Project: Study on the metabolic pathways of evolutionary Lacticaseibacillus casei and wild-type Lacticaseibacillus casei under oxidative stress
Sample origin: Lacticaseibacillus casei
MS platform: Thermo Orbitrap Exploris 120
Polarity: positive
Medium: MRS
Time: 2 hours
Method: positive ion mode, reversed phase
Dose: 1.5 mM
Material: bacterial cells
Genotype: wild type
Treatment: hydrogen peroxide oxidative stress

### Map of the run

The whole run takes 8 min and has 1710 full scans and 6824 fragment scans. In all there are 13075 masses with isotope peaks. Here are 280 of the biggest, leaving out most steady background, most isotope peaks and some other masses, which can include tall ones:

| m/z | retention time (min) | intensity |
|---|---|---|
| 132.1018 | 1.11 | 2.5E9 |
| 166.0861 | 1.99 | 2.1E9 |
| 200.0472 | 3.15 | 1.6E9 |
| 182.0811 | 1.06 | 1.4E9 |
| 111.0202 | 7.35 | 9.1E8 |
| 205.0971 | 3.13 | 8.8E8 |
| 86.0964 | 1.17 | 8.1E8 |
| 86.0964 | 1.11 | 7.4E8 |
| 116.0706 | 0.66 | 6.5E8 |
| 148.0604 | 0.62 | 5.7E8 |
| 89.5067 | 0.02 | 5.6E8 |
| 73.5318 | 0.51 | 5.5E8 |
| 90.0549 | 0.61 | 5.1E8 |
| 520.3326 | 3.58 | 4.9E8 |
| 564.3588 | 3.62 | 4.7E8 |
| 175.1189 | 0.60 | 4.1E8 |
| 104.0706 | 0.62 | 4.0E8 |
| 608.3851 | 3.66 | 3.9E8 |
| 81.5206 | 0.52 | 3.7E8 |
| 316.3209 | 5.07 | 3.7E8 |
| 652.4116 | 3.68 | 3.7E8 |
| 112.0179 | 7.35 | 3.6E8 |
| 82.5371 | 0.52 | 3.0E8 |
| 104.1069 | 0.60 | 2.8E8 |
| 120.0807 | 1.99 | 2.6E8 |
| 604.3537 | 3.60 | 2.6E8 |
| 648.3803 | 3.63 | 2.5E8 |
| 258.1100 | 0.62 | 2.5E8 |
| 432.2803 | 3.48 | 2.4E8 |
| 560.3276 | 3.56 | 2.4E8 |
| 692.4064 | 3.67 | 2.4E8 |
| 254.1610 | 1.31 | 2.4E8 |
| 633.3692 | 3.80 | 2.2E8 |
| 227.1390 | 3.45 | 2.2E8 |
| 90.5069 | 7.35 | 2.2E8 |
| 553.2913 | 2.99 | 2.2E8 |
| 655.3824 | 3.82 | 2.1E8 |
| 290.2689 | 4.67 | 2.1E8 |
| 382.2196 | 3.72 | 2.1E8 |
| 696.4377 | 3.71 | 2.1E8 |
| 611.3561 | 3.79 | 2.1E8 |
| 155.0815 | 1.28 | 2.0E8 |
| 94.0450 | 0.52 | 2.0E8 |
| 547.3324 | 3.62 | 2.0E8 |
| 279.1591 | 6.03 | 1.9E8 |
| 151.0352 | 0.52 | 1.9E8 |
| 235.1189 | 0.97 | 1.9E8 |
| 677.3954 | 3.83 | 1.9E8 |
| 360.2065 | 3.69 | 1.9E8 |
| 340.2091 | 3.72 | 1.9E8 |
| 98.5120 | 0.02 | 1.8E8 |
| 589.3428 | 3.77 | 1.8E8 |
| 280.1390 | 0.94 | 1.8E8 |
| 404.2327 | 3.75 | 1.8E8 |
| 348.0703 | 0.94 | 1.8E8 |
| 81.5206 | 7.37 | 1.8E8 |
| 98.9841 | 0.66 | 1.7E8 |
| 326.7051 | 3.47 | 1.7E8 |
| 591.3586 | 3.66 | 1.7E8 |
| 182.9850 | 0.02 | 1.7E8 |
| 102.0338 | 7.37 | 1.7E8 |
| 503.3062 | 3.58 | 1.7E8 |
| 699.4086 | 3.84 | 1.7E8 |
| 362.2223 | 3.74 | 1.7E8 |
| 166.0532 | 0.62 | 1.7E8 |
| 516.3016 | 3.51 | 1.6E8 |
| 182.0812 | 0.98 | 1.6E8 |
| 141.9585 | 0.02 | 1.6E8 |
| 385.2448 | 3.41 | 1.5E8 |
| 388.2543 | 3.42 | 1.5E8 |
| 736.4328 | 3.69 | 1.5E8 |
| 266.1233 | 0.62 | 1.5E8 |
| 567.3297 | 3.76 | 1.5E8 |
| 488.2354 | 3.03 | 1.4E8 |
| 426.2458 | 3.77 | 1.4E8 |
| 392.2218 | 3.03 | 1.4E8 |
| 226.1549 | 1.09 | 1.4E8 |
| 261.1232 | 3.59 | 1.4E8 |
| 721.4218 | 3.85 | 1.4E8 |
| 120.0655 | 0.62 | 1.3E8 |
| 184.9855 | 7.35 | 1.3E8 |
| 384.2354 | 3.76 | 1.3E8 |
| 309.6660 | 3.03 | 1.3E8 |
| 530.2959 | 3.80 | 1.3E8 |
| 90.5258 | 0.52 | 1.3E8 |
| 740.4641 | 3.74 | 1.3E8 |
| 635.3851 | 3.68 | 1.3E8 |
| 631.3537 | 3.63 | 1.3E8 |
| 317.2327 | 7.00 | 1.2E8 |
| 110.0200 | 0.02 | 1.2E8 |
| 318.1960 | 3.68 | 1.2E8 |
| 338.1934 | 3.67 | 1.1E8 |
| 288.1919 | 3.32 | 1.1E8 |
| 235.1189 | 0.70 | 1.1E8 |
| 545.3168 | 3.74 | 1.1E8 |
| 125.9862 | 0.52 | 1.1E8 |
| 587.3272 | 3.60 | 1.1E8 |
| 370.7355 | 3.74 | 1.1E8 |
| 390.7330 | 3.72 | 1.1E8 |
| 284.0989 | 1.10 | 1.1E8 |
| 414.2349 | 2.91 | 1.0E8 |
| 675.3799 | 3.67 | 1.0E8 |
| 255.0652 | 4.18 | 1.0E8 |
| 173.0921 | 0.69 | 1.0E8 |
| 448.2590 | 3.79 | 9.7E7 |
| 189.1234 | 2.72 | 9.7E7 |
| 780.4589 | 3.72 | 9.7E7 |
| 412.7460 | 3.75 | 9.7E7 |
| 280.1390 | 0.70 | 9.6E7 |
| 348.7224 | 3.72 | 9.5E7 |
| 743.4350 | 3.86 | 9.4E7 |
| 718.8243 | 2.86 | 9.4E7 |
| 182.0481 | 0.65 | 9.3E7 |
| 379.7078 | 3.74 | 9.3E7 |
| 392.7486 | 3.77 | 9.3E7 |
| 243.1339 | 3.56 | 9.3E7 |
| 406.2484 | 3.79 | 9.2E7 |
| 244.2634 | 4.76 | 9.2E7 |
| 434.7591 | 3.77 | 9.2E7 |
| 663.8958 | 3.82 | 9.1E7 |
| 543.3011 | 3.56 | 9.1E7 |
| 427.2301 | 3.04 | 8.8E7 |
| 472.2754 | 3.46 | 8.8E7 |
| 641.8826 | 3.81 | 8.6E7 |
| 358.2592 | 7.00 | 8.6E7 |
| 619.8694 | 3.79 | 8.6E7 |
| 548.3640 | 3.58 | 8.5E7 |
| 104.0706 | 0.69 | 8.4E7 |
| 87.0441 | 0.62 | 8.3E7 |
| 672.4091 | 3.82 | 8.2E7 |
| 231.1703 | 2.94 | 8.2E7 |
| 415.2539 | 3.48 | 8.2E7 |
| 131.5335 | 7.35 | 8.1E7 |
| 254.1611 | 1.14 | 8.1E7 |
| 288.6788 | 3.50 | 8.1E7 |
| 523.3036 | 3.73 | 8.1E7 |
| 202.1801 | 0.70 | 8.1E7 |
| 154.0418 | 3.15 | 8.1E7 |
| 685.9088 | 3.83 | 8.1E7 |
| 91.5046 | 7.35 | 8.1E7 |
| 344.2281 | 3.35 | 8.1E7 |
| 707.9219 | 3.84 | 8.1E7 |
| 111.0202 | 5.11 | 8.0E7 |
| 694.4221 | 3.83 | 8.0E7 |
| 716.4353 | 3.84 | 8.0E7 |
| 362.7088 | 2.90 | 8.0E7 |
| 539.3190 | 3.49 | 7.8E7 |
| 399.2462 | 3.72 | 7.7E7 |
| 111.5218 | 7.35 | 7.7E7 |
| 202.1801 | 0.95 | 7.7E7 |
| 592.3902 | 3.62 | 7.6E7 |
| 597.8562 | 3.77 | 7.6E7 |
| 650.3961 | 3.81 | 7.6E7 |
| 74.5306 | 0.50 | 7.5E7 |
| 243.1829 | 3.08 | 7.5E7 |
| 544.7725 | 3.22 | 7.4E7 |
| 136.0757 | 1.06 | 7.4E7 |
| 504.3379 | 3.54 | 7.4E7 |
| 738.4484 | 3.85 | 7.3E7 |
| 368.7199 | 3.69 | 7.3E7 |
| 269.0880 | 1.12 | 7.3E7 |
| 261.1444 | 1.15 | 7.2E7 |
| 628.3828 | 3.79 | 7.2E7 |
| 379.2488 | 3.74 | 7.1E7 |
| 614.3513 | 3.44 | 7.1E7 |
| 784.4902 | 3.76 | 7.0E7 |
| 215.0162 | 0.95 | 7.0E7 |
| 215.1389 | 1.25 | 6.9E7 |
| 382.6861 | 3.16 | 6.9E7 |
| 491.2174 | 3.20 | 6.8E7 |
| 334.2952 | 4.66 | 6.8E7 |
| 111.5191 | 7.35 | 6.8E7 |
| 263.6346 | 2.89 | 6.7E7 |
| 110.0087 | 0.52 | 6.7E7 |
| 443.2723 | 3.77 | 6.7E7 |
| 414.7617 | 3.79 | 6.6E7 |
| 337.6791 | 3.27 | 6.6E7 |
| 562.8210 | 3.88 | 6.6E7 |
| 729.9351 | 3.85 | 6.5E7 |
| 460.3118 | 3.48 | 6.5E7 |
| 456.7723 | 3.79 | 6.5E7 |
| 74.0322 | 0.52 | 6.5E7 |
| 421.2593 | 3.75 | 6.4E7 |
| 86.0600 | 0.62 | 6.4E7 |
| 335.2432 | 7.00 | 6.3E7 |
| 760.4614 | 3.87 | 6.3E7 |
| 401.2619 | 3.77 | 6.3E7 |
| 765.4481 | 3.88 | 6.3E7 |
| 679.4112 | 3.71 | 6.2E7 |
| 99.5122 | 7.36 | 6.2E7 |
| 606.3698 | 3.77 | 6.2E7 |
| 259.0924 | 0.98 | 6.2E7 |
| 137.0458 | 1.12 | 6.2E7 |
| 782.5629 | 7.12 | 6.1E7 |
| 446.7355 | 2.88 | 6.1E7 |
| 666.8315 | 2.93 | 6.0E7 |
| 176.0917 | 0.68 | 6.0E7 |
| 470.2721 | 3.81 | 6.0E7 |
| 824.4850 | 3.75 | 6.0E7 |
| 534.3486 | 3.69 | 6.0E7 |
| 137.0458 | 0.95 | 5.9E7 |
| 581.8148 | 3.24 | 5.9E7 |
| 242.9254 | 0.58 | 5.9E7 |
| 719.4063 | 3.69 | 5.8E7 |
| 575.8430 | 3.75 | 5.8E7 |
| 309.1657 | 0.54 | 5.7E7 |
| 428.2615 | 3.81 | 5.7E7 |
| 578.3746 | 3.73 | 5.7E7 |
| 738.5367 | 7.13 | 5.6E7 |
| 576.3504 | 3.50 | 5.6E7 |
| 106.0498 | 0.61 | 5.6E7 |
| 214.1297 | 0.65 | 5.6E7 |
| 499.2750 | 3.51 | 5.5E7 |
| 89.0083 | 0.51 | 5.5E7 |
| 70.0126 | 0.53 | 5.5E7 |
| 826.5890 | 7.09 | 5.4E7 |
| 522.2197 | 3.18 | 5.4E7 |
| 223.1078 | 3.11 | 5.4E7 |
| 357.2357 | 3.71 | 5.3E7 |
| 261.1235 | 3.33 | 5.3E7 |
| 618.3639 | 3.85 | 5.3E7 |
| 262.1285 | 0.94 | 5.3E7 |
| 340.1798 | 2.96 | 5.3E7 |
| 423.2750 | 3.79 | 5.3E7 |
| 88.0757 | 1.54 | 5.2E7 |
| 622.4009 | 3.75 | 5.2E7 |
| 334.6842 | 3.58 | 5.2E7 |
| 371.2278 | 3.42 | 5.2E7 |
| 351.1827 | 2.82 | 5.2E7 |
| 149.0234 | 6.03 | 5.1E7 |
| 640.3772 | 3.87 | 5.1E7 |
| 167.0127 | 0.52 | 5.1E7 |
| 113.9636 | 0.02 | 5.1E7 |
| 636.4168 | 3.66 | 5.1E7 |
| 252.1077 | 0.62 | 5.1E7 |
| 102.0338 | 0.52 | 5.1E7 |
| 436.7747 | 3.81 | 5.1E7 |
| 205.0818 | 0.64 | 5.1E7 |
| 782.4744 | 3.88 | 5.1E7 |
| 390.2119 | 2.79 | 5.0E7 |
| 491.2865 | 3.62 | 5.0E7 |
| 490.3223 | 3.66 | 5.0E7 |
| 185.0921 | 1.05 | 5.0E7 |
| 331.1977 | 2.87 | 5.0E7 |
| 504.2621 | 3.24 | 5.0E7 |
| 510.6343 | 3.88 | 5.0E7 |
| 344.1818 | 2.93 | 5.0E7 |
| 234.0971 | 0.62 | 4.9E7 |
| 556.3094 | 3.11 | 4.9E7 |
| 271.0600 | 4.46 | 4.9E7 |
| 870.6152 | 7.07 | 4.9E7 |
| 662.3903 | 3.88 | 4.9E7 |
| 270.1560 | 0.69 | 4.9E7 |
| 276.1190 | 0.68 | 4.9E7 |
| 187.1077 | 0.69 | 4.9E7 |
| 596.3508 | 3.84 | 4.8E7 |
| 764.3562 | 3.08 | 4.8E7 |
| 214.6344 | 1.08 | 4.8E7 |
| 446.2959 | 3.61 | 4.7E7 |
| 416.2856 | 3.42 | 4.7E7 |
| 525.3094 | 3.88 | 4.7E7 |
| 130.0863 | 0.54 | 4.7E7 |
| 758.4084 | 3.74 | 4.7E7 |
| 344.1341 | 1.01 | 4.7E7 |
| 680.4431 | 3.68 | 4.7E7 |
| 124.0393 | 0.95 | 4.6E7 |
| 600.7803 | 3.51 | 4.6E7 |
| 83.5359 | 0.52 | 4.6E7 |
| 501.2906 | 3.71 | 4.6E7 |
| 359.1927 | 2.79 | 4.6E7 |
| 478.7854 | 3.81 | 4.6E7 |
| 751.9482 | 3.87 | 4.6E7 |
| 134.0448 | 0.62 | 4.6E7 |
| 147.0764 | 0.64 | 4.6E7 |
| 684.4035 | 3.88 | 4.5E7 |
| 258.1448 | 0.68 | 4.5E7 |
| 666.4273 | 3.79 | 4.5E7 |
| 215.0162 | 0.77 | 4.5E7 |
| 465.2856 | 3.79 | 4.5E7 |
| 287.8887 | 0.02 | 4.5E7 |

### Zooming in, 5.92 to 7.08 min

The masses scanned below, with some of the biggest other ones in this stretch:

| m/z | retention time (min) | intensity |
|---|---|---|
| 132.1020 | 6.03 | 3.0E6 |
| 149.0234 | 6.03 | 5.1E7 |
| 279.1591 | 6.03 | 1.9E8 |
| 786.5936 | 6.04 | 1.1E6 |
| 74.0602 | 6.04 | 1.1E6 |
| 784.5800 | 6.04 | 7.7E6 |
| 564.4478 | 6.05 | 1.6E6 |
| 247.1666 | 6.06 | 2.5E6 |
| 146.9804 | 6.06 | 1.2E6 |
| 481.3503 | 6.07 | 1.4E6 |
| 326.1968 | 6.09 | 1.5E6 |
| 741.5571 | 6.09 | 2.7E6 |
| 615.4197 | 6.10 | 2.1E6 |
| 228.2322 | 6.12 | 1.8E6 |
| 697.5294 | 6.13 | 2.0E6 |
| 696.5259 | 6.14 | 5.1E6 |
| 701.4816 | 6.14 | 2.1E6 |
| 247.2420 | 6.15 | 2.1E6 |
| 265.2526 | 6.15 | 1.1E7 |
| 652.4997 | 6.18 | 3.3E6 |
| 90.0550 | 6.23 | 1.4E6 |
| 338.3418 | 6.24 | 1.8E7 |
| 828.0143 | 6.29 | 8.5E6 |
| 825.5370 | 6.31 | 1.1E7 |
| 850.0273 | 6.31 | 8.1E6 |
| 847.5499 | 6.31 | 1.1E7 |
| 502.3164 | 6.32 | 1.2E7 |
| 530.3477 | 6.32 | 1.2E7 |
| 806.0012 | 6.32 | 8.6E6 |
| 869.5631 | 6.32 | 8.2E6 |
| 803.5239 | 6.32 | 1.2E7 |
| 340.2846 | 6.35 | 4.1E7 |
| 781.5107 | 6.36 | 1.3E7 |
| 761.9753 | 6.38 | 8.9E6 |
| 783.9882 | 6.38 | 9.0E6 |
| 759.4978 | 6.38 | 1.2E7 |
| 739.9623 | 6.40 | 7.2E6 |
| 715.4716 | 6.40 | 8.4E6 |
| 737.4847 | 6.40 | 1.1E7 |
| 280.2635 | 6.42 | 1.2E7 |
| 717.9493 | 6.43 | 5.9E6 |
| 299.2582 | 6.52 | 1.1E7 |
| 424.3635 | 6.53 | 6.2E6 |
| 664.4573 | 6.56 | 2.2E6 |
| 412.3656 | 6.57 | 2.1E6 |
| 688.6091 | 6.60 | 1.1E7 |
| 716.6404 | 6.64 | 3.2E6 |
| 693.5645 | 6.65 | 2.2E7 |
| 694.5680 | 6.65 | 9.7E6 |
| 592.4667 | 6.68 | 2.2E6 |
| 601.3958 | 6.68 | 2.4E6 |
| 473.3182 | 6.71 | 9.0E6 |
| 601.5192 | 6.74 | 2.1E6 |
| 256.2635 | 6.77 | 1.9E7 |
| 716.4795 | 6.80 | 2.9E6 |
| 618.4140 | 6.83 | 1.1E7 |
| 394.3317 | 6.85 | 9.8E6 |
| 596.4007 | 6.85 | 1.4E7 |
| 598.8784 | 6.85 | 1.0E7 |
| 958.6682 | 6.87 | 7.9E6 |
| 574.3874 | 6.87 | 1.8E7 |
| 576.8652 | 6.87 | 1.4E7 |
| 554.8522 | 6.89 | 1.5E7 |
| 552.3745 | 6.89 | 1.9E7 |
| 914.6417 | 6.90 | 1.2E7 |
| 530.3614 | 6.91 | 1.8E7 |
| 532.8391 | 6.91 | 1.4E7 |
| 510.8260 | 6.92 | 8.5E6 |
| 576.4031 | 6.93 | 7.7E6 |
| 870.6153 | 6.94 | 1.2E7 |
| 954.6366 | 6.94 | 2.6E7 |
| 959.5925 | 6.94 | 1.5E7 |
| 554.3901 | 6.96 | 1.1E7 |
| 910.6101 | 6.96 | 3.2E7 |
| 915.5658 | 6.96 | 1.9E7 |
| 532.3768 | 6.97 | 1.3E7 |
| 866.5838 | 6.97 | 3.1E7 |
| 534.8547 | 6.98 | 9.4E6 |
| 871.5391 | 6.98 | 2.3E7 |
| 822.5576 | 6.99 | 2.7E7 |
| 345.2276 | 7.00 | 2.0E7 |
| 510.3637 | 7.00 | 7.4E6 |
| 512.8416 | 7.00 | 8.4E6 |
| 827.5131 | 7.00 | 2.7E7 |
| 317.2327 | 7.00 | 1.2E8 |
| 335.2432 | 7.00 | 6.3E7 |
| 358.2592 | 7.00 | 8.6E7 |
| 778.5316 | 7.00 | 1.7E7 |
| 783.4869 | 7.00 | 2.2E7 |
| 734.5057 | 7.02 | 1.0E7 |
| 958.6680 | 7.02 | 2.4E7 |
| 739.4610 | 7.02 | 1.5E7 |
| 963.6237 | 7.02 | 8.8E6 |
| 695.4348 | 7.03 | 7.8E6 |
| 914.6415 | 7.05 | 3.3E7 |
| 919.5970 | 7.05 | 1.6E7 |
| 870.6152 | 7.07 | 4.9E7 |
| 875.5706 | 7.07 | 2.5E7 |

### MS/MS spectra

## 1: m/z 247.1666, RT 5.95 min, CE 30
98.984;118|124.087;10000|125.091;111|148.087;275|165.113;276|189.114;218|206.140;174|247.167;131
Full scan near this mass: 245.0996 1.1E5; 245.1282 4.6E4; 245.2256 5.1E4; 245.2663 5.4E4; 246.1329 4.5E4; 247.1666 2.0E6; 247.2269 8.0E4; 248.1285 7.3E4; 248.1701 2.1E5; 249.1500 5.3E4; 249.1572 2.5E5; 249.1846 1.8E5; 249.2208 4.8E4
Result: Tentative composition C12H19N6+.
Assigned peaks: 124.087 C6H10N3+; 247.167 C12H19N6+ precursor

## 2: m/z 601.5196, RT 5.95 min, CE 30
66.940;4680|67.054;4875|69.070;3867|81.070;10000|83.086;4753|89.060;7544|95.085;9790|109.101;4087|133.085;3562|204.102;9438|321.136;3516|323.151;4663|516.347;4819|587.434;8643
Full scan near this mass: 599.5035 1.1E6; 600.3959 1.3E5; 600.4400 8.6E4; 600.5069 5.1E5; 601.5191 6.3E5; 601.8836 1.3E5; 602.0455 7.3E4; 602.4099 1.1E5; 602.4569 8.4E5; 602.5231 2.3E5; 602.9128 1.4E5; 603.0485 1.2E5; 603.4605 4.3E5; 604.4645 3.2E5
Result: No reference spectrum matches. Formula: undetermined. Small ions: 133.085 C6H13O3+, 109.101 C8H13+, 95.085 C7H11+, 89.060 C4H9O2+, 83.086 C6H11+, 81.070 C6H9+, 69.070 C5H9+, 67.054 C5H7+. Often a marker: 133.085 (polyethylene glycol unit), 89.060 (polyethylene glycol unit); isomers are possible.

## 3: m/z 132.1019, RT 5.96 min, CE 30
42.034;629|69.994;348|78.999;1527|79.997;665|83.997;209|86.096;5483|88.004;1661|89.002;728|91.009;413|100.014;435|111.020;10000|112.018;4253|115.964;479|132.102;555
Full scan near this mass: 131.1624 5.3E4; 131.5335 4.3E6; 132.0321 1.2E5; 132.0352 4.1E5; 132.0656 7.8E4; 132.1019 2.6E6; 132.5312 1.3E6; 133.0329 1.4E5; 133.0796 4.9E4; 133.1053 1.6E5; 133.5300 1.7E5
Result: Composition C6H14NO2+; not identified further. Much of the strong signal is not assigned to this ion. The spectrum may be mixed.

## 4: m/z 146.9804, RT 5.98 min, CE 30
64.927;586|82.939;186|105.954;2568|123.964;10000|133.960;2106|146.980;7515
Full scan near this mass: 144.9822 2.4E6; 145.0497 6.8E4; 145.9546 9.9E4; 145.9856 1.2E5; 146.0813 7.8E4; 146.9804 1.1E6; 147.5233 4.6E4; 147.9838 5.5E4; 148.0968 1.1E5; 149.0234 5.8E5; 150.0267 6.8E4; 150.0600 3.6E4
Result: Reads as inorganic or metal-containing ion.

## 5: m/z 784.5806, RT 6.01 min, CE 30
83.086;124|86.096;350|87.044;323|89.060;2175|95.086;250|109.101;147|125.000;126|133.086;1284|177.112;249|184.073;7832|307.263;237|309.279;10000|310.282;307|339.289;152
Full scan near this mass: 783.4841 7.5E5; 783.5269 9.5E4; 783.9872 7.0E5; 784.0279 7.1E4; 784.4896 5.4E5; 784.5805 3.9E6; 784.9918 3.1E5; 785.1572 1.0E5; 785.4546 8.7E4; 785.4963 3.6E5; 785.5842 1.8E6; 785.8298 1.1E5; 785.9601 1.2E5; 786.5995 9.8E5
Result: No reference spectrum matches. Formula: undetermined. Small ions: 133.086 C6H13O3+, 89.060 C4H9O2+. Often a marker: 89.060 (polyethylene glycol unit); isomers are possible.

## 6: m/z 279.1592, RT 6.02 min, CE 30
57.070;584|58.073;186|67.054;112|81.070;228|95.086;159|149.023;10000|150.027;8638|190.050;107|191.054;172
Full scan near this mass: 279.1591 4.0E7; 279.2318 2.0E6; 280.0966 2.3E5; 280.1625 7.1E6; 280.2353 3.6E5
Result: Tentatively Dibutyl phthalate, CCCCOC(=O)c1ccccc1C(=O)OCCCC or a related isomer (C16H22O4, [M+H]+). Class: Benzene and substituted derivatives.
Assigned peaks: 57.070 C4H9+; 149.023 C8H5O3+

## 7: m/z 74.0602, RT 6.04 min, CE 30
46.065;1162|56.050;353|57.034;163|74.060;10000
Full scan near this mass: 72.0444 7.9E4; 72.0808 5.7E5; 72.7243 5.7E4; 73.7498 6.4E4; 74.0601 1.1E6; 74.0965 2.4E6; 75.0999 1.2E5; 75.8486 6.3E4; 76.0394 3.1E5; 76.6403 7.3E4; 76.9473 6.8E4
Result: Tentatively Dimethylformamide, CN(C)C=O (C3H7NO, [M+H]+). Class: Carboxylic acids and derivatives. The spectrum may be mixed.
Assigned peaks: 46.065 C2H8N+ (CO lost); 56.050 C3H6N+ (H2O lost); 57.034 C3H5O+ (NH3 lost); 74.060 C3H8NO+ precursor
Candidates for C3H7NO [M+H]+, with the chance of each: 0.69 Dimethylformamide, CN(C)C=O; 0.03 N-Methylacetamide, CNC(C)=O; 0.28 other

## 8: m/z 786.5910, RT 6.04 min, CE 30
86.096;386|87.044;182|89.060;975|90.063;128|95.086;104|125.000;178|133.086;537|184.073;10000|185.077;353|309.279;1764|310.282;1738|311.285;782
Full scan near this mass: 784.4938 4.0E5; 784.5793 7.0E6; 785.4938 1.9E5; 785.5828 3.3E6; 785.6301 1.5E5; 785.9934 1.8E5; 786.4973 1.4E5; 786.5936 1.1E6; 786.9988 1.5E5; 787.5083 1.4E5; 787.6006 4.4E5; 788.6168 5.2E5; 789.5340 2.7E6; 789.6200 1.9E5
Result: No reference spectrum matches. Formula: undetermined. Small ions: 133.086 C6H13O3+, 89.060 C4H9O2+.

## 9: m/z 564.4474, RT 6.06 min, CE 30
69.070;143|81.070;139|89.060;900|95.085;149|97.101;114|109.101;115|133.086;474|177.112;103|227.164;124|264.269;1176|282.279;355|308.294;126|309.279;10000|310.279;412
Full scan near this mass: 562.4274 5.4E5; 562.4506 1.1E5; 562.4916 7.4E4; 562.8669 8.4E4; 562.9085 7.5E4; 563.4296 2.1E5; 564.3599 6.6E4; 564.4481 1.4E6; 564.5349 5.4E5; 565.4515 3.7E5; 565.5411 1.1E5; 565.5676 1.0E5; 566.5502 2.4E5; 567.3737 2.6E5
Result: Tentatively CCCCCCCCC=CCCCCCCCC(=O)OCCOCCOCCOCCOCCOCCO or a related isomer (C30H58O8, [M+NH4]+). Class: Fatty Acyls.
Assigned peaks: 264.269 C18H34N+; 309.279 C20H37O2+

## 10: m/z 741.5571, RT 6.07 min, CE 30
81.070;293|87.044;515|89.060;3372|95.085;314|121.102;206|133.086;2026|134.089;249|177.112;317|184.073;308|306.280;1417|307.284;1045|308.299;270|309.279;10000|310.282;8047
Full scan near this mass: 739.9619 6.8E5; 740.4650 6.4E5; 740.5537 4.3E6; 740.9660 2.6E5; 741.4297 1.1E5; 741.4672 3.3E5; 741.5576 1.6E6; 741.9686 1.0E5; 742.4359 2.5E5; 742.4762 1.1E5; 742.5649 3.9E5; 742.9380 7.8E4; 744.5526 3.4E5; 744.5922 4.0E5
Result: C38H78NO12+; most likely C38H74O12 as [M+NH4]+. No structure assigned. The selected precursor is its M+1 isotope peak.

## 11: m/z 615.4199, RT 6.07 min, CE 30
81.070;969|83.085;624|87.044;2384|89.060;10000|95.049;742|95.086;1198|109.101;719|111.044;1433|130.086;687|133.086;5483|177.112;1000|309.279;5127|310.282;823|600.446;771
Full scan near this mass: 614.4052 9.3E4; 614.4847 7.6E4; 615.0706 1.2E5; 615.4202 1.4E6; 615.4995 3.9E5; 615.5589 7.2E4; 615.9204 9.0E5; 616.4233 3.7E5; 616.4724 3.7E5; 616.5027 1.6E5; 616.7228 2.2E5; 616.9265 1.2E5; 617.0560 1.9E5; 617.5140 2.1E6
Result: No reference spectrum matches. Formula: undetermined. Small ions: 133.086 C6H13O3+, 111.044 C6H7O2+, 109.101 C8H13+, 95.086 C7H11+, 95.049 C6H7O+, 89.060 C4H9O2+, 87.044 C4H7O2+, 83.085 C6H11+, 81.070 C6H9+. Often a marker: 133.086 (polyethylene glycol unit), 89.060 (polyethylene glycol unit); isomers are possible. The spectrum may be mixed.

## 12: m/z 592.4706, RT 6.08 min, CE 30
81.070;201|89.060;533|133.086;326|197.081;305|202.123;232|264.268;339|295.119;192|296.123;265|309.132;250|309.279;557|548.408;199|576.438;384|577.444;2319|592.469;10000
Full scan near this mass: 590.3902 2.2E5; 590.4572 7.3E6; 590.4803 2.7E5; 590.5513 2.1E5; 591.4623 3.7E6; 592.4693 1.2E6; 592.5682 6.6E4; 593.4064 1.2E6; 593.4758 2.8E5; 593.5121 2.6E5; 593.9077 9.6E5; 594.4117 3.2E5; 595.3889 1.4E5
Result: Tentative composition C32H67NO6P+. The call may need more than this one scan.

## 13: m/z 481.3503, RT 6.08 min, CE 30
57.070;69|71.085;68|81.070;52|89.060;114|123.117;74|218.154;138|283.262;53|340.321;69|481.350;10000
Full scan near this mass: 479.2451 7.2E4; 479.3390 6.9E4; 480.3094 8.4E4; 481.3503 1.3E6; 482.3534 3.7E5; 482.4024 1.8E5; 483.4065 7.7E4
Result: C26H50NaO6+; most likely C26H50O6 as [M+Na]+. No structure assigned. This ion alone may not settle the call.
Assigned peaks: 57.070 C4H9+; 71.085 C5H11+; 81.070 C6H9+; 123.117 C9H15+; 283.262 C18H35O2+; 481.350 C26H50NaO6+ precursor

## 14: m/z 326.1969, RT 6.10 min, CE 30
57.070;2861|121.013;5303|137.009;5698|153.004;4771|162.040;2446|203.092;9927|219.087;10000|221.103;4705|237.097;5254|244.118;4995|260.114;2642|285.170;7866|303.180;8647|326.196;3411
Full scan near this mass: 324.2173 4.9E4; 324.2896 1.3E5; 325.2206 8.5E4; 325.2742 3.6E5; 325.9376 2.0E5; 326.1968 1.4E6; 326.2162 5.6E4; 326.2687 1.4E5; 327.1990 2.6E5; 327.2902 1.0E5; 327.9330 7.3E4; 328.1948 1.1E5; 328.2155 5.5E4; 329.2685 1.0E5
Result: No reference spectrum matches. Formula: undetermined. Small ions: 57.070 C4H9+.

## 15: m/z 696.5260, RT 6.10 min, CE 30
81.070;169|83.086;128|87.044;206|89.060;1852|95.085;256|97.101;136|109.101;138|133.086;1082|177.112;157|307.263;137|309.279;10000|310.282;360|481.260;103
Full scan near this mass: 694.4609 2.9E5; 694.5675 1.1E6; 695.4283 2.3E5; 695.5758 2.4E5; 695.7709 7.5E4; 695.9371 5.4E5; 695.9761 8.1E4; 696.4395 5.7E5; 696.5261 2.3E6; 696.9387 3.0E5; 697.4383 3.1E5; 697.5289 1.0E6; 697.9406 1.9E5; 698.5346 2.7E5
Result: Tentatively CCCCCCCCC=CCCCCCCCC(=O)OCCOCCOCCOCCOCCOCCOCCOCCOCCO or a related isomer (C36H70O11, [M+NH4]+). Class: Fatty Acyls.
Assigned peaks: 89.060 C4H9O2+; 133.086 C6H13O3+; 309.279 C20H37O2+

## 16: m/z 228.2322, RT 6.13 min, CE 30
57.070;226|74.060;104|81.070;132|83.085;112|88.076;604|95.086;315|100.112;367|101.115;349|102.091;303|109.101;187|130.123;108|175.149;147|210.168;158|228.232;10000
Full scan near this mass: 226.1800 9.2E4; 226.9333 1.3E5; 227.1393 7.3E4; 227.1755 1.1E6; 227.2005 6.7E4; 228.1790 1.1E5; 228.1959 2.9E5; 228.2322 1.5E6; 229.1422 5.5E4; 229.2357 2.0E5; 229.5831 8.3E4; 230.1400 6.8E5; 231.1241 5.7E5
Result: [M+H]+ of C14H29NO; probably Tetradecanamide, CCCCCCCCCCCCCC(N)=O or a near isomer. Class: Fatty Acyls.
Assigned peaks: 57.070 C4H9+; 74.060 C3H8NO+; 81.070 C6H9+; 83.085 C6H11+; 88.076 C4H10NO+; 95.086 C7H11+; 100.112 C6H14N+; 102.091 C5H12NO+; 109.101 C8H13+; 130.123 C7H16NO+ (C7H14 lost); 228.232 C14H30NO+ precursor

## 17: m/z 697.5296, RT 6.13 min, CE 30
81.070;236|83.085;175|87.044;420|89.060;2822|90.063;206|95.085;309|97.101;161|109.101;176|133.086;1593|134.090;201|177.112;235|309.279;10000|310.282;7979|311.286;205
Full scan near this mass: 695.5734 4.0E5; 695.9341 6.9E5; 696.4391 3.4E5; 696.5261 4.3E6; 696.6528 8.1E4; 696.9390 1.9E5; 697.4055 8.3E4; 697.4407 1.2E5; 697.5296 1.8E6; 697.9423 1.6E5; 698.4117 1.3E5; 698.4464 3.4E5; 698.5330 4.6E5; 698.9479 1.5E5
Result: Tentatively CCCCCCCCC=CCCCCCCCC(=O)OCCOCCOCCOCCOCCOCCOCCOCCOCCO or a related isomer (C36H70O11, [M+NH4]+). Class: Fatty Acyls. The selected precursor is its M+1 isotope peak.

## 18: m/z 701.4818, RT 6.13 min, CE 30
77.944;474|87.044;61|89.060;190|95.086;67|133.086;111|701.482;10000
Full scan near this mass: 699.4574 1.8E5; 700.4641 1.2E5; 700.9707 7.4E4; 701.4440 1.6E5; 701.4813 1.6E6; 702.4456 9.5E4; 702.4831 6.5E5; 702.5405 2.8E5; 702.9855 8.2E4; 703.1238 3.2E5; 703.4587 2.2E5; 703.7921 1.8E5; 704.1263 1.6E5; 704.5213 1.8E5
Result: Elutes with scan 15, and the two masses fit one molecule, C36H70O11, as [M+NH4]+ there and [M+Na]+ here. The ion is then C36H70NaO11+.

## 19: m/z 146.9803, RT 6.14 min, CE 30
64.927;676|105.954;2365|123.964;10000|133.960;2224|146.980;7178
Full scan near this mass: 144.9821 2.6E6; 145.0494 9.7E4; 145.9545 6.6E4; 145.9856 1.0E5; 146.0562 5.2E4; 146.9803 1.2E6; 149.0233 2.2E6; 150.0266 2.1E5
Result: Reads as inorganic or metal-containing ion.

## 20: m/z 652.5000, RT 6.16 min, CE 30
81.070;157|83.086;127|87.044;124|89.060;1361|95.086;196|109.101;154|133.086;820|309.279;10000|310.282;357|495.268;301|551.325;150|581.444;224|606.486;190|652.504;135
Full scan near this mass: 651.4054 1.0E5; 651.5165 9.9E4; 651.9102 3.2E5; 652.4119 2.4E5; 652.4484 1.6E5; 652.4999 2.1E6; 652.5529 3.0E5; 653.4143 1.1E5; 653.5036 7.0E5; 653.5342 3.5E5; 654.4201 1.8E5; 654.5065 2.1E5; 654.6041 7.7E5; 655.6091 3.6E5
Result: Tentatively CCCCCCCCC=CCCCCCCCC(=O)OCCOCCOCCOCCOCCOCCOCCOCCO or a related isomer (C34H66O10, [M+NH4]+). Class: Fatty Acyls.
Assigned peaks: 309.279 C20H37O2+; 652.504 C34H70NO10+ precursor

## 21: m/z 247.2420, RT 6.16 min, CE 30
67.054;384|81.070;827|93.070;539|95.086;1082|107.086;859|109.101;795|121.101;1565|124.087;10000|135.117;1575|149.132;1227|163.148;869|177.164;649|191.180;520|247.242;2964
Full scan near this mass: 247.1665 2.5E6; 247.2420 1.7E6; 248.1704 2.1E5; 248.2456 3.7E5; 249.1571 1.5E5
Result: Composition C18H31+; not identified further. Much of the strong signal is not assigned to this ion. The spectrum may be mixed.

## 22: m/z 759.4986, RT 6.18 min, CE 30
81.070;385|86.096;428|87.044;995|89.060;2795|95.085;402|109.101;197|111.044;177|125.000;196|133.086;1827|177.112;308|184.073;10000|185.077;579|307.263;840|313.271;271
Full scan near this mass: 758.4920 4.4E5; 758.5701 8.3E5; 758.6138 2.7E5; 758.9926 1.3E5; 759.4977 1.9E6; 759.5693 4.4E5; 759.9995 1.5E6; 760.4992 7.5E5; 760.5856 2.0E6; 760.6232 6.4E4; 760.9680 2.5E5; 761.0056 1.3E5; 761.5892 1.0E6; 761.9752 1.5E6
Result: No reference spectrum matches. Formula: undetermined. Small ions: 133.086 C6H13O3+, 89.060 C4H9O2+, 87.044 C4H7O2+. Often a marker: 133.086 (polyethylene glycol unit), 89.060 (polyethylene glycol unit); isomers are possible. The spectrum may be mixed.

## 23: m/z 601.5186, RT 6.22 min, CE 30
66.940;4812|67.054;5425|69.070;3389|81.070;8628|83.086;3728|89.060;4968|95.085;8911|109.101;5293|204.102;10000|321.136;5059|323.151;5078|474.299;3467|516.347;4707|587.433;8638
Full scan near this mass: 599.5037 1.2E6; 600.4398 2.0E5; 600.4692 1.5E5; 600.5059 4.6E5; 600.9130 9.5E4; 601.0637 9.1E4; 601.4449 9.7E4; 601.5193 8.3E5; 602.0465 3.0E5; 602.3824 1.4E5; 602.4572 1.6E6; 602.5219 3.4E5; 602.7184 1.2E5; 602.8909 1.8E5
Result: Tentative composition C39H69O4+. A better scan would help confirm this. Much of the strong signal is not assigned to this ion.

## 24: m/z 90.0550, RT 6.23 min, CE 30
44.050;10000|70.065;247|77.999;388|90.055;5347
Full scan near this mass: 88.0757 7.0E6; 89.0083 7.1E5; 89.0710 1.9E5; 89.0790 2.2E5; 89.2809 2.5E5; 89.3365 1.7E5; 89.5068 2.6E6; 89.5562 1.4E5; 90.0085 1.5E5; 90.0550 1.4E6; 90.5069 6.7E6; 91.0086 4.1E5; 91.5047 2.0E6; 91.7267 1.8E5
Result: C3H8NO2+; most likely C3H7NO2 as [M+H]+. No structure assigned. The spectrum may be mixed.
Assigned peaks: 44.050 C2H6N+ (CH2O2 lost); 90.055 C3H8NO2+ precursor
Candidates for C3H7NO2 [M+H]+, with the chance of each: 0.27 Alanine, CC(N)C(=O)O; 0.03 Sarcosine, CNCC(=O)O; 0.70 other

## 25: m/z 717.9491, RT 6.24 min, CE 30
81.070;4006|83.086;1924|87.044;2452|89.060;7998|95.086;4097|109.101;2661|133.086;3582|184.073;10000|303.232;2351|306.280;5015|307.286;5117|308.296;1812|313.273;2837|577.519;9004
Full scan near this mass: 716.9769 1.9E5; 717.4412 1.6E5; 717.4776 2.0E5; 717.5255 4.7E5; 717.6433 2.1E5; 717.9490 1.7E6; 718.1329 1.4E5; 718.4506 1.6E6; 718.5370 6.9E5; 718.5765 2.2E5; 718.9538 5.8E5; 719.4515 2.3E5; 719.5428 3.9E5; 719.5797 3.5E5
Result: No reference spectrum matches. Formula: undetermined. Small ions: 133.086 C6H13O3+, 109.101 C8H13+, 95.086 C7H11+, 89.060 C4H9O2+, 87.044 C4H7O2+, 83.086 C6H11+, 81.070 C6H9+. Often a marker: 133.086 (polyethylene glycol unit), 89.060 (polyethylene glycol unit); isomers are possible. The spectrum may be mixed.

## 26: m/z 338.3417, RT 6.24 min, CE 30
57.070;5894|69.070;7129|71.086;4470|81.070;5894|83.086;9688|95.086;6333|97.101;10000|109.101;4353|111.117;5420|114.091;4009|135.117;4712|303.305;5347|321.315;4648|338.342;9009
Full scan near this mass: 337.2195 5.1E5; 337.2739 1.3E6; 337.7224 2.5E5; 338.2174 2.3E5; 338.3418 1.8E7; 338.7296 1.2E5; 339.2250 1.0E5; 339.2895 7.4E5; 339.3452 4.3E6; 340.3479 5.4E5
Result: C22H44NO+; most likely C22H43NO as [M+H]+. No structure assigned. Class: Fatty Acyls.
Assigned peaks: 57.070 C4H9+; 69.070 C5H9+; 71.086 C5H11+; 81.070 C6H9+; 83.086 C6H11+; 95.086 C7H11+; 97.101 C7H13+; 109.101 C8H13+; 111.117 C8H15+; 114.091 C6H12NO+; 135.117 C10H15+; 303.305 C22H39+ (H2O + NH3 lost); 321.315 C22H41O+ (NH3 lost); 338.342 C22H44NO+ precursor

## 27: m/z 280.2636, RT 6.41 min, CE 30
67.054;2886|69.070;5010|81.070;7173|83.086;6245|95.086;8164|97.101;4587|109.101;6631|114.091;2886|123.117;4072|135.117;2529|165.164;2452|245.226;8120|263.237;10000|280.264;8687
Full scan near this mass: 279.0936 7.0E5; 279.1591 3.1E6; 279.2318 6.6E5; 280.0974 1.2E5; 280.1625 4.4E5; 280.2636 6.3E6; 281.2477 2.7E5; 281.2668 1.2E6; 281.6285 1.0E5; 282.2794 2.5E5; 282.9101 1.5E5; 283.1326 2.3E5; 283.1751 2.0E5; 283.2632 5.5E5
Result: A weak lead: FA 18:2 amide, C18H33NO, [M+H]+.
Assigned peaks: 67.054 C5H7+; 69.070 C5H9+; 81.070 C6H9+; 83.086 C6H11+; 95.086 C7H11+; 97.101 C7H13+; 109.101 C8H13+; 114.091 C6H12NO+; 123.117 C9H15+; 135.117 C10H15+; 165.164 C12H21+; 245.226 C18H29+ (H2O + NH3 lost); 263.237 C18H31O+ (NH3 lost); 280.264 C18H34NO+ precursor

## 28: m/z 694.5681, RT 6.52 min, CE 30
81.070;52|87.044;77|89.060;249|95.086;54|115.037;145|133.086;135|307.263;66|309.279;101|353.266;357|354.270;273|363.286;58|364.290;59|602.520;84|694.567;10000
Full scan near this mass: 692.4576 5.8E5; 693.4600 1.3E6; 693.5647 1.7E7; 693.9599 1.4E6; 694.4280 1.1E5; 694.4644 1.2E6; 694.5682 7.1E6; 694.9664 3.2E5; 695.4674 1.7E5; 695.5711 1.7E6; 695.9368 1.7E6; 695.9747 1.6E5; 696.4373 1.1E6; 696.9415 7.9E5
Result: Tentative composition C40H78NaO7+. The selected precursor is its M+1 isotope peak.

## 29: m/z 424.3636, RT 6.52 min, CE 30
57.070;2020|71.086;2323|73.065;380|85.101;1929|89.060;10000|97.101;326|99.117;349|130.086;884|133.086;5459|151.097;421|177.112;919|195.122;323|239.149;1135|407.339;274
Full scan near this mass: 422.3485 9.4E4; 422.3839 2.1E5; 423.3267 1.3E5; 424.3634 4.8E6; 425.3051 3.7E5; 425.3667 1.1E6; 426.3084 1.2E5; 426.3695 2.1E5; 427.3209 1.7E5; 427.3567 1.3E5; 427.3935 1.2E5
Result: Tentatively Laureth-5, CCCCCCCCCCCCOCCOCCOCCOCCOCCO or a related isomer (C22H46O6, [M+NH4]+). Class: Organooxygen compounds.
Assigned peaks: 57.070 C4H9+; 71.086 C5H11+; 85.101 C6H13+; 151.097 C6H15O4+; 239.149 C10H23O6+

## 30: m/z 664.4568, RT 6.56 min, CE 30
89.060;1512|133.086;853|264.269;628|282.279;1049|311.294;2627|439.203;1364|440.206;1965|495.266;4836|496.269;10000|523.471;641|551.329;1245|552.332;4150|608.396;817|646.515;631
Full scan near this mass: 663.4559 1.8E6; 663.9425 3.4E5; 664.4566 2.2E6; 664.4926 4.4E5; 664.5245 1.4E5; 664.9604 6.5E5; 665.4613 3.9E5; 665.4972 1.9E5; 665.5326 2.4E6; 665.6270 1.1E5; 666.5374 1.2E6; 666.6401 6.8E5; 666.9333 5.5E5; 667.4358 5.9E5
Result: Composition C42H64O4P+; not identified further. The selected precursor is its M+1 isotope peak.

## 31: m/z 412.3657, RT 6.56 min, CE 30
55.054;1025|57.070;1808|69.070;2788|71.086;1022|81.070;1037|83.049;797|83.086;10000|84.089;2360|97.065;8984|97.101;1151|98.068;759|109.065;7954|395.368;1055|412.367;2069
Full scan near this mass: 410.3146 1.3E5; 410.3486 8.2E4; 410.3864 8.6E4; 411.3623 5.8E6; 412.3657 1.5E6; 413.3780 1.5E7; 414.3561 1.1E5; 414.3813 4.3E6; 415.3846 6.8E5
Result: Tentatively Stigmasta-4,22-dien-3-one, CCC(C=CC(C)C1CCC2C3CCC4=CC(=O)CCC4(C)C3CCC12C)C(C)C (C29H46O, [M+H]+). Class: Steroids and steroid derivatives. The selected precursor is its M+1 isotope peak.

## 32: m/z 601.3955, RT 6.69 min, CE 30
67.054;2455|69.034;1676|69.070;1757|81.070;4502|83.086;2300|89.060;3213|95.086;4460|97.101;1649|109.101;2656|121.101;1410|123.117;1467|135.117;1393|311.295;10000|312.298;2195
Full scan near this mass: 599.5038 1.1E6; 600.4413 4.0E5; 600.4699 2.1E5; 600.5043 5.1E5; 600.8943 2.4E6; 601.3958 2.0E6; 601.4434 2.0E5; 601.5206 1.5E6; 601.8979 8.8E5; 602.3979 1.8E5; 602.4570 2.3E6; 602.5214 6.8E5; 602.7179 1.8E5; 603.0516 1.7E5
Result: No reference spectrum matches. Candidate ion formulas, none certain: C32H57O10+, score 0.53. The first would be C32H56O10 as [M+H]+. Under C32H57O10+: fragments: 311.295 C20H39O2+, 135.117 C10H15+, 123.117 C9H15+, 121.101 C9H13+, 109.101 C8H13+, 97.101 C7H13+, 95.086 C7H11+, 89.060 C4H9O2+, 83.086 C6H11+, 81.070 C6H9+, 69.070 C5H9+, 69.034 C4H5O+, 67.054 C5H7+. The spectrum may be mixed.

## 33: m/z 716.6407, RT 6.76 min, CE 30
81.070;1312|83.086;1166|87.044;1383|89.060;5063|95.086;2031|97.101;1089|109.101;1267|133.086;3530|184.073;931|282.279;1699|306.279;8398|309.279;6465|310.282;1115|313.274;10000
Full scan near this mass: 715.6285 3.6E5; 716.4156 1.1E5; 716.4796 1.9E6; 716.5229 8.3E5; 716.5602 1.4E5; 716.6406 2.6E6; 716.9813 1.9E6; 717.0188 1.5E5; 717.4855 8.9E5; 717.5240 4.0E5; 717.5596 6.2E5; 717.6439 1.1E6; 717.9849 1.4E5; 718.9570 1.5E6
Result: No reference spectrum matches. Formula: undetermined. Small ions: 133.086 C6H13O3+, 109.101 C8H13+, 97.101 C7H13+, 95.086 C7H11+, 89.060 C4H9O2+, 87.044 C4H7O2+, 83.086 C6H11+, 81.070 C6H9+. Often a marker: 133.086 (polyethylene glycol unit), 89.060 (polyethylene glycol unit); isomers are possible. The spectrum may be mixed.

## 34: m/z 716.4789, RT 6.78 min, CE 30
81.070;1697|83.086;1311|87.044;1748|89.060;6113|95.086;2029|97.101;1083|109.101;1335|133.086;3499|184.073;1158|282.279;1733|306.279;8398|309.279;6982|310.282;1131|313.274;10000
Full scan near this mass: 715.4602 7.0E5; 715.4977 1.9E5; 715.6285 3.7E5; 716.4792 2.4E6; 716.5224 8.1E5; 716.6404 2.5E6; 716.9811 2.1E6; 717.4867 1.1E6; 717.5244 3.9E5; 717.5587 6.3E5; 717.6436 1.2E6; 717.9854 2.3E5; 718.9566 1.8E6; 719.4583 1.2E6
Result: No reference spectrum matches. Candidate ion formulas, none certain: C34H70NO14+, score 0.57. The first would be C34H66O14 as [M+NH4]+. Under C34H70NO14+: peaks explained: 313.274 C19H37O3+, 309.279 C20H37O2+, 306.279 C20H36NO+, 282.279 C18H36NO+, 133.086 C6H13O3+, 109.101 C8H13+, 97.101 C7H13+, 95.086 C7H11+, 89.060 C4H9O2+, 87.044 C4H7O2+, 83.086 C6H11+, 81.070 C6H9+. The spectrum may be mixed.

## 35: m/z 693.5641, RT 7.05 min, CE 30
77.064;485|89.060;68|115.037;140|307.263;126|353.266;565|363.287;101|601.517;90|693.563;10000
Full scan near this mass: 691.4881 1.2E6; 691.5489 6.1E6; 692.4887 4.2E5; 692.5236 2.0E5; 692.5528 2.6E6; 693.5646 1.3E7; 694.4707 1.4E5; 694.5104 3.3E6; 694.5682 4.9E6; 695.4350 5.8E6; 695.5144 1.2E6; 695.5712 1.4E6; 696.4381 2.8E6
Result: Tentative composition C40H78NaO7+.
Assigned peaks: 115.037 C3H8NaO3+; 307.263 C20H35O2+; 353.266 C19H38NaO4+; 363.287 C21H40NaO3+; 693.563 C40H78NaO7+ precursor

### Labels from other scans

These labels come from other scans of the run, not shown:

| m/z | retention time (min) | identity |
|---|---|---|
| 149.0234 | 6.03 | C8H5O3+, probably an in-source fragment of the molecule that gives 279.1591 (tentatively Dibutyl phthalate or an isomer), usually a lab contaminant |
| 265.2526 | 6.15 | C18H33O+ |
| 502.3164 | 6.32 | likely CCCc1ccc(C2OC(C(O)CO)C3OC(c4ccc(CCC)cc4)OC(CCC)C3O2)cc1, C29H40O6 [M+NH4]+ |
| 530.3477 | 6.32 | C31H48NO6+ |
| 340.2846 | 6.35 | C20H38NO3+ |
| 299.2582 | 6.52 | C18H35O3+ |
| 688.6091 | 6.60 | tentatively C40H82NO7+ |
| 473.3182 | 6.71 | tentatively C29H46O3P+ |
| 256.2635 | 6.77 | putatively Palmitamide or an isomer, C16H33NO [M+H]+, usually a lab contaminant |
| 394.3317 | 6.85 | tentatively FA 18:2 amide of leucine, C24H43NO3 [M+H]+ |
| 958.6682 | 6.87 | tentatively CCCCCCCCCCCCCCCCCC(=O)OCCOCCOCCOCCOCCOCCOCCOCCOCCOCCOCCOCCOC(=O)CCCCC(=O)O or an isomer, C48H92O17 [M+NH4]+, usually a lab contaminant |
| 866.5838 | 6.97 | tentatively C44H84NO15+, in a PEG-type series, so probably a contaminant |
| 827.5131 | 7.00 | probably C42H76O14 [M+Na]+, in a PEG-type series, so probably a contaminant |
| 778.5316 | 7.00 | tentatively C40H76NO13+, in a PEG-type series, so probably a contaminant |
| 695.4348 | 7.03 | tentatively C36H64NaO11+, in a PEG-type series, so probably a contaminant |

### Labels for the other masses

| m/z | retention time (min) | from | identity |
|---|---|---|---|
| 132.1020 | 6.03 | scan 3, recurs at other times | probably C6H14NO2+ (the spectrum may be mixed) (perhaps background, or a peak's tail) |
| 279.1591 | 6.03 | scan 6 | tentatively Dibutyl phthalate or an isomer, C16H22O4 [M+H]+, usually a lab contaminant |
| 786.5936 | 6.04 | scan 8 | unlabelled |
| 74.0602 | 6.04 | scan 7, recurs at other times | tentatively Dimethylformamide, C3H7NO [M+H]+ (the spectrum may be mixed), usually a lab contaminant (perhaps background, or a peak's tail) |
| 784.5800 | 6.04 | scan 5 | unlabelled |
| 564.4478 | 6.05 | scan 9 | tentatively CCCCCCCCC=CCCCCCCCC(=O)OCCOCCOCCOCCOCCOCCO or an isomer, C30H58O8 [M+NH4]+, usually a lab contaminant |
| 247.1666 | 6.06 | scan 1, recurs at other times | tentatively C12H19N6+ (perhaps background, or a peak's tail) |
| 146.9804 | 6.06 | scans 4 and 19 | probably an inorganic or metal-containing ion |
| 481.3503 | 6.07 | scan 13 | probably C26H50O6 [M+Na]+ |
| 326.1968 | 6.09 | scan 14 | unlabelled |
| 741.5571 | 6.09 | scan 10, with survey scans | probably an isotope peak of 740.5536 |
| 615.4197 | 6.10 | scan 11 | unlabelled |
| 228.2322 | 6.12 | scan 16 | likely Tetradecanamide or an isomer, C14H29NO [M+H]+, usually a lab contaminant |
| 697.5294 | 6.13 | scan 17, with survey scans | probably an isotope peak of 696.5259 |
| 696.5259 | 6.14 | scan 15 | tentatively CCCCCCCCC=CCCCCCCCC(=O)OCCOCCOCCOCCOCCOCCOCCOCCOCCO or an isomer, C36H70O11 [M+NH4]+, usually a lab contaminant |
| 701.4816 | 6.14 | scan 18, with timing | probably [M+Na]+ of the molecule that gives 696.5259 (C36H70O11), usually a lab contaminant |
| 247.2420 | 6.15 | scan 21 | probably C18H31+ (the spectrum may be mixed) |
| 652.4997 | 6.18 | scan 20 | tentatively CCCCCCCCC=CCCCCCCCC(=O)OCCOCCOCCOCCOCCOCCOCCOCCO or an isomer, C34H66O10 [M+NH4]+, usually a lab contaminant |
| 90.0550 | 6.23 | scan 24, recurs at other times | probably C3H7NO2 [M+H]+ (the spectrum may be mixed) (perhaps background, or a peak's tail) |
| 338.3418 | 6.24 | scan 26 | probably C22H43NO [M+H]+ |
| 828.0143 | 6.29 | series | likely a PEG-type polymer or detergent, one of a series 44.026 Da apart in neutral mass |
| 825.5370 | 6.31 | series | likely a PEG-type polymer or detergent, one of a series 44.026 Da apart in neutral mass |
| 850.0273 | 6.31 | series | likely a PEG-type polymer or detergent, one of a series 44.026 Da apart in neutral mass |
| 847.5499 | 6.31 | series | likely a PEG-type polymer or detergent, one of a series 44.026 Da apart in neutral mass |
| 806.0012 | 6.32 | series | likely a PEG-type polymer or detergent, one of a series 44.026 Da apart in neutral mass |
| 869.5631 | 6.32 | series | likely a PEG-type polymer or detergent, one of a series 44.026 Da apart in neutral mass |
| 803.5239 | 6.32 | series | likely a PEG-type polymer or detergent, one of a series 44.026 Da apart in neutral mass |
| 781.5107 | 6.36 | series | likely a PEG-type polymer or detergent, one of a series 44.026 Da apart in neutral mass |
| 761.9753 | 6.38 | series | likely a PEG-type polymer or detergent, one of a series 44.026 Da apart in neutral mass |
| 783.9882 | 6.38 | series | likely a PEG-type polymer or detergent, one of a series 44.026 Da apart in neutral mass |
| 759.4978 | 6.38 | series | likely a PEG-type polymer or detergent, one of a series 44.026 Da apart in neutral mass |
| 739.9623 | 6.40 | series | likely a PEG-type polymer or detergent, one of a series 44.026 Da apart in neutral mass |
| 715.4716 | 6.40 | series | likely a PEG-type polymer or detergent, one of a series 44.026 Da apart in neutral mass |
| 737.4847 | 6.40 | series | likely a PEG-type polymer or detergent, one of a series 44.026 Da apart in neutral mass |
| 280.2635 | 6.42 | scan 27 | tentatively FA 18:2 amide, C18H33NO [M+H]+ |
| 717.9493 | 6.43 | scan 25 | unlabelled |
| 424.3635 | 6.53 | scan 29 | tentatively Laureth-5 or an isomer, C22H46O6 [M+NH4]+, usually a lab contaminant |
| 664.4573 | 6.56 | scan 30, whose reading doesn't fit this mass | unlabelled |
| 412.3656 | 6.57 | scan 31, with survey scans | probably an isotope peak of 411.3623 |
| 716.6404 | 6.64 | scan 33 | unlabelled |
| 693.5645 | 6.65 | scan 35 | tentatively C40H78NaO7+ |
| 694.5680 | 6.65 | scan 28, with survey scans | probably an isotope peak of 693.5645 |
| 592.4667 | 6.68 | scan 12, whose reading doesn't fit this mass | unlabelled |
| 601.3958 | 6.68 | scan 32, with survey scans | probably an isotope peak of 600.8942 |
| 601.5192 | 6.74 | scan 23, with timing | C39H69O4+, probably an in-source fragment of the molecule that gives 693.5645 (tentatively C40H78NaO7+) |
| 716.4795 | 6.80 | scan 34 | unlabelled |
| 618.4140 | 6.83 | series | likely a PEG-type polymer or detergent, one of a series 44.026 Da apart in neutral mass |
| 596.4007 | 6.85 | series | likely a PEG-type polymer or detergent, one of a series 44.026 Da apart in neutral mass |
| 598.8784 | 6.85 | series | likely a PEG-type polymer or detergent, one of a series 44.026 Da apart in neutral mass |
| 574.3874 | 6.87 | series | likely a PEG-type polymer or detergent, one of a series 44.026 Da apart in neutral mass |
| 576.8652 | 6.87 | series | likely a PEG-type polymer or detergent, one of a series 44.026 Da apart in neutral mass |
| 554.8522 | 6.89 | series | likely a PEG-type polymer or detergent, one of a series 44.026 Da apart in neutral mass |
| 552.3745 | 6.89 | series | likely a PEG-type polymer or detergent, one of a series 44.026 Da apart in neutral mass |
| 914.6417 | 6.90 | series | likely a PEG-type polymer or detergent, one of a series 44.026 Da apart in neutral mass |
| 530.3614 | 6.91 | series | likely a PEG-type polymer or detergent, one of a series 44.026 Da apart in neutral mass |
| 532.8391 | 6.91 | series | likely a PEG-type polymer or detergent, one of a series 44.026 Da apart in neutral mass |
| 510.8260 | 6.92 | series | likely a PEG-type polymer or detergent, one of a series 44.026 Da apart in neutral mass |
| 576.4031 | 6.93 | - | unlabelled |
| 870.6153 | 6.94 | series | likely a PEG-type polymer or detergent, one of a series 44.026 Da apart in neutral mass |
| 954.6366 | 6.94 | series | likely a PEG-type polymer or detergent, one of a series 44.026 Da apart in neutral mass |
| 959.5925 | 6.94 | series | likely a PEG-type polymer or detergent, one of a series 44.026 Da apart in neutral mass |
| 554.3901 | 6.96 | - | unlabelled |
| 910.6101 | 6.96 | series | likely a PEG-type polymer or detergent, one of a series 44.026 Da apart in neutral mass |
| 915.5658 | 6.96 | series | likely a PEG-type polymer or detergent, one of a series 44.026 Da apart in neutral mass |
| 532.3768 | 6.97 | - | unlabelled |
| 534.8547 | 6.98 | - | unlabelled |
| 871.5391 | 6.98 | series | likely a PEG-type polymer or detergent, one of a series 44.026 Da apart in neutral mass |
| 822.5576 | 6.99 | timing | probably [M+NH4]+ of the molecule that gives 827.5131 (C42H76O14), in a PEG-type series, so probably a contaminant |
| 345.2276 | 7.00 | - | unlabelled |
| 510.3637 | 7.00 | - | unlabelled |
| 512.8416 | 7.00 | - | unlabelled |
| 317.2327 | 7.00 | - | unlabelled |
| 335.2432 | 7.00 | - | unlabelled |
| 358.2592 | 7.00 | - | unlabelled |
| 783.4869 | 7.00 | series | likely a PEG-type polymer or detergent, one of a series 44.026 Da apart in neutral mass |
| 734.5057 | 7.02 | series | likely a PEG-type polymer or detergent, one of a series 44.026 Da apart in neutral mass |
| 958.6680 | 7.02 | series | likely a PEG-type polymer or detergent, one of a series 44.026 Da apart in neutral mass |
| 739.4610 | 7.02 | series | likely a PEG-type polymer or detergent, one of a series 44.026 Da apart in neutral mass |
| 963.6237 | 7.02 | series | likely a PEG-type polymer or detergent, one of a series 44.026 Da apart in neutral mass |
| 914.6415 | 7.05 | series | likely a PEG-type polymer or detergent, one of a series 44.026 Da apart in neutral mass |
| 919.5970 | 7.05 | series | likely a PEG-type polymer or detergent, one of a series 44.026 Da apart in neutral mass |
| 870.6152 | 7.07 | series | likely a PEG-type polymer or detergent, one of a series 44.026 Da apart in neutral mass |
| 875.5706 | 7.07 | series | likely a PEG-type polymer or detergent, one of a series 44.026 Da apart in neutral mass |

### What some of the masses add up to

- At 6.03 min, 2 masses probably come from one molecule, tentatively Dibutyl phthalate or an isomer (C16H22O4), usually a lab contaminant: 279.1591 [M+H]+ and 149.0234 fragment.
- At 6.14 min, 2 masses probably come from one molecule, tentatively CCCCCCCCC=CCCCCCCCC(=O)OCCOCCOCCOCCOCCOCCOCCOCCOCCO or an isomer (C36H70O11), usually a lab contaminant: 696.5259 [M+NH4]+ and 701.4816 [M+Na]+.
- At 7.00 min, 2 masses probably come from one molecule, C42H76O14, in a PEG-type series, so probably a contaminant: 827.5131 [M+Na]+ and 822.5576 [M+NH4]+.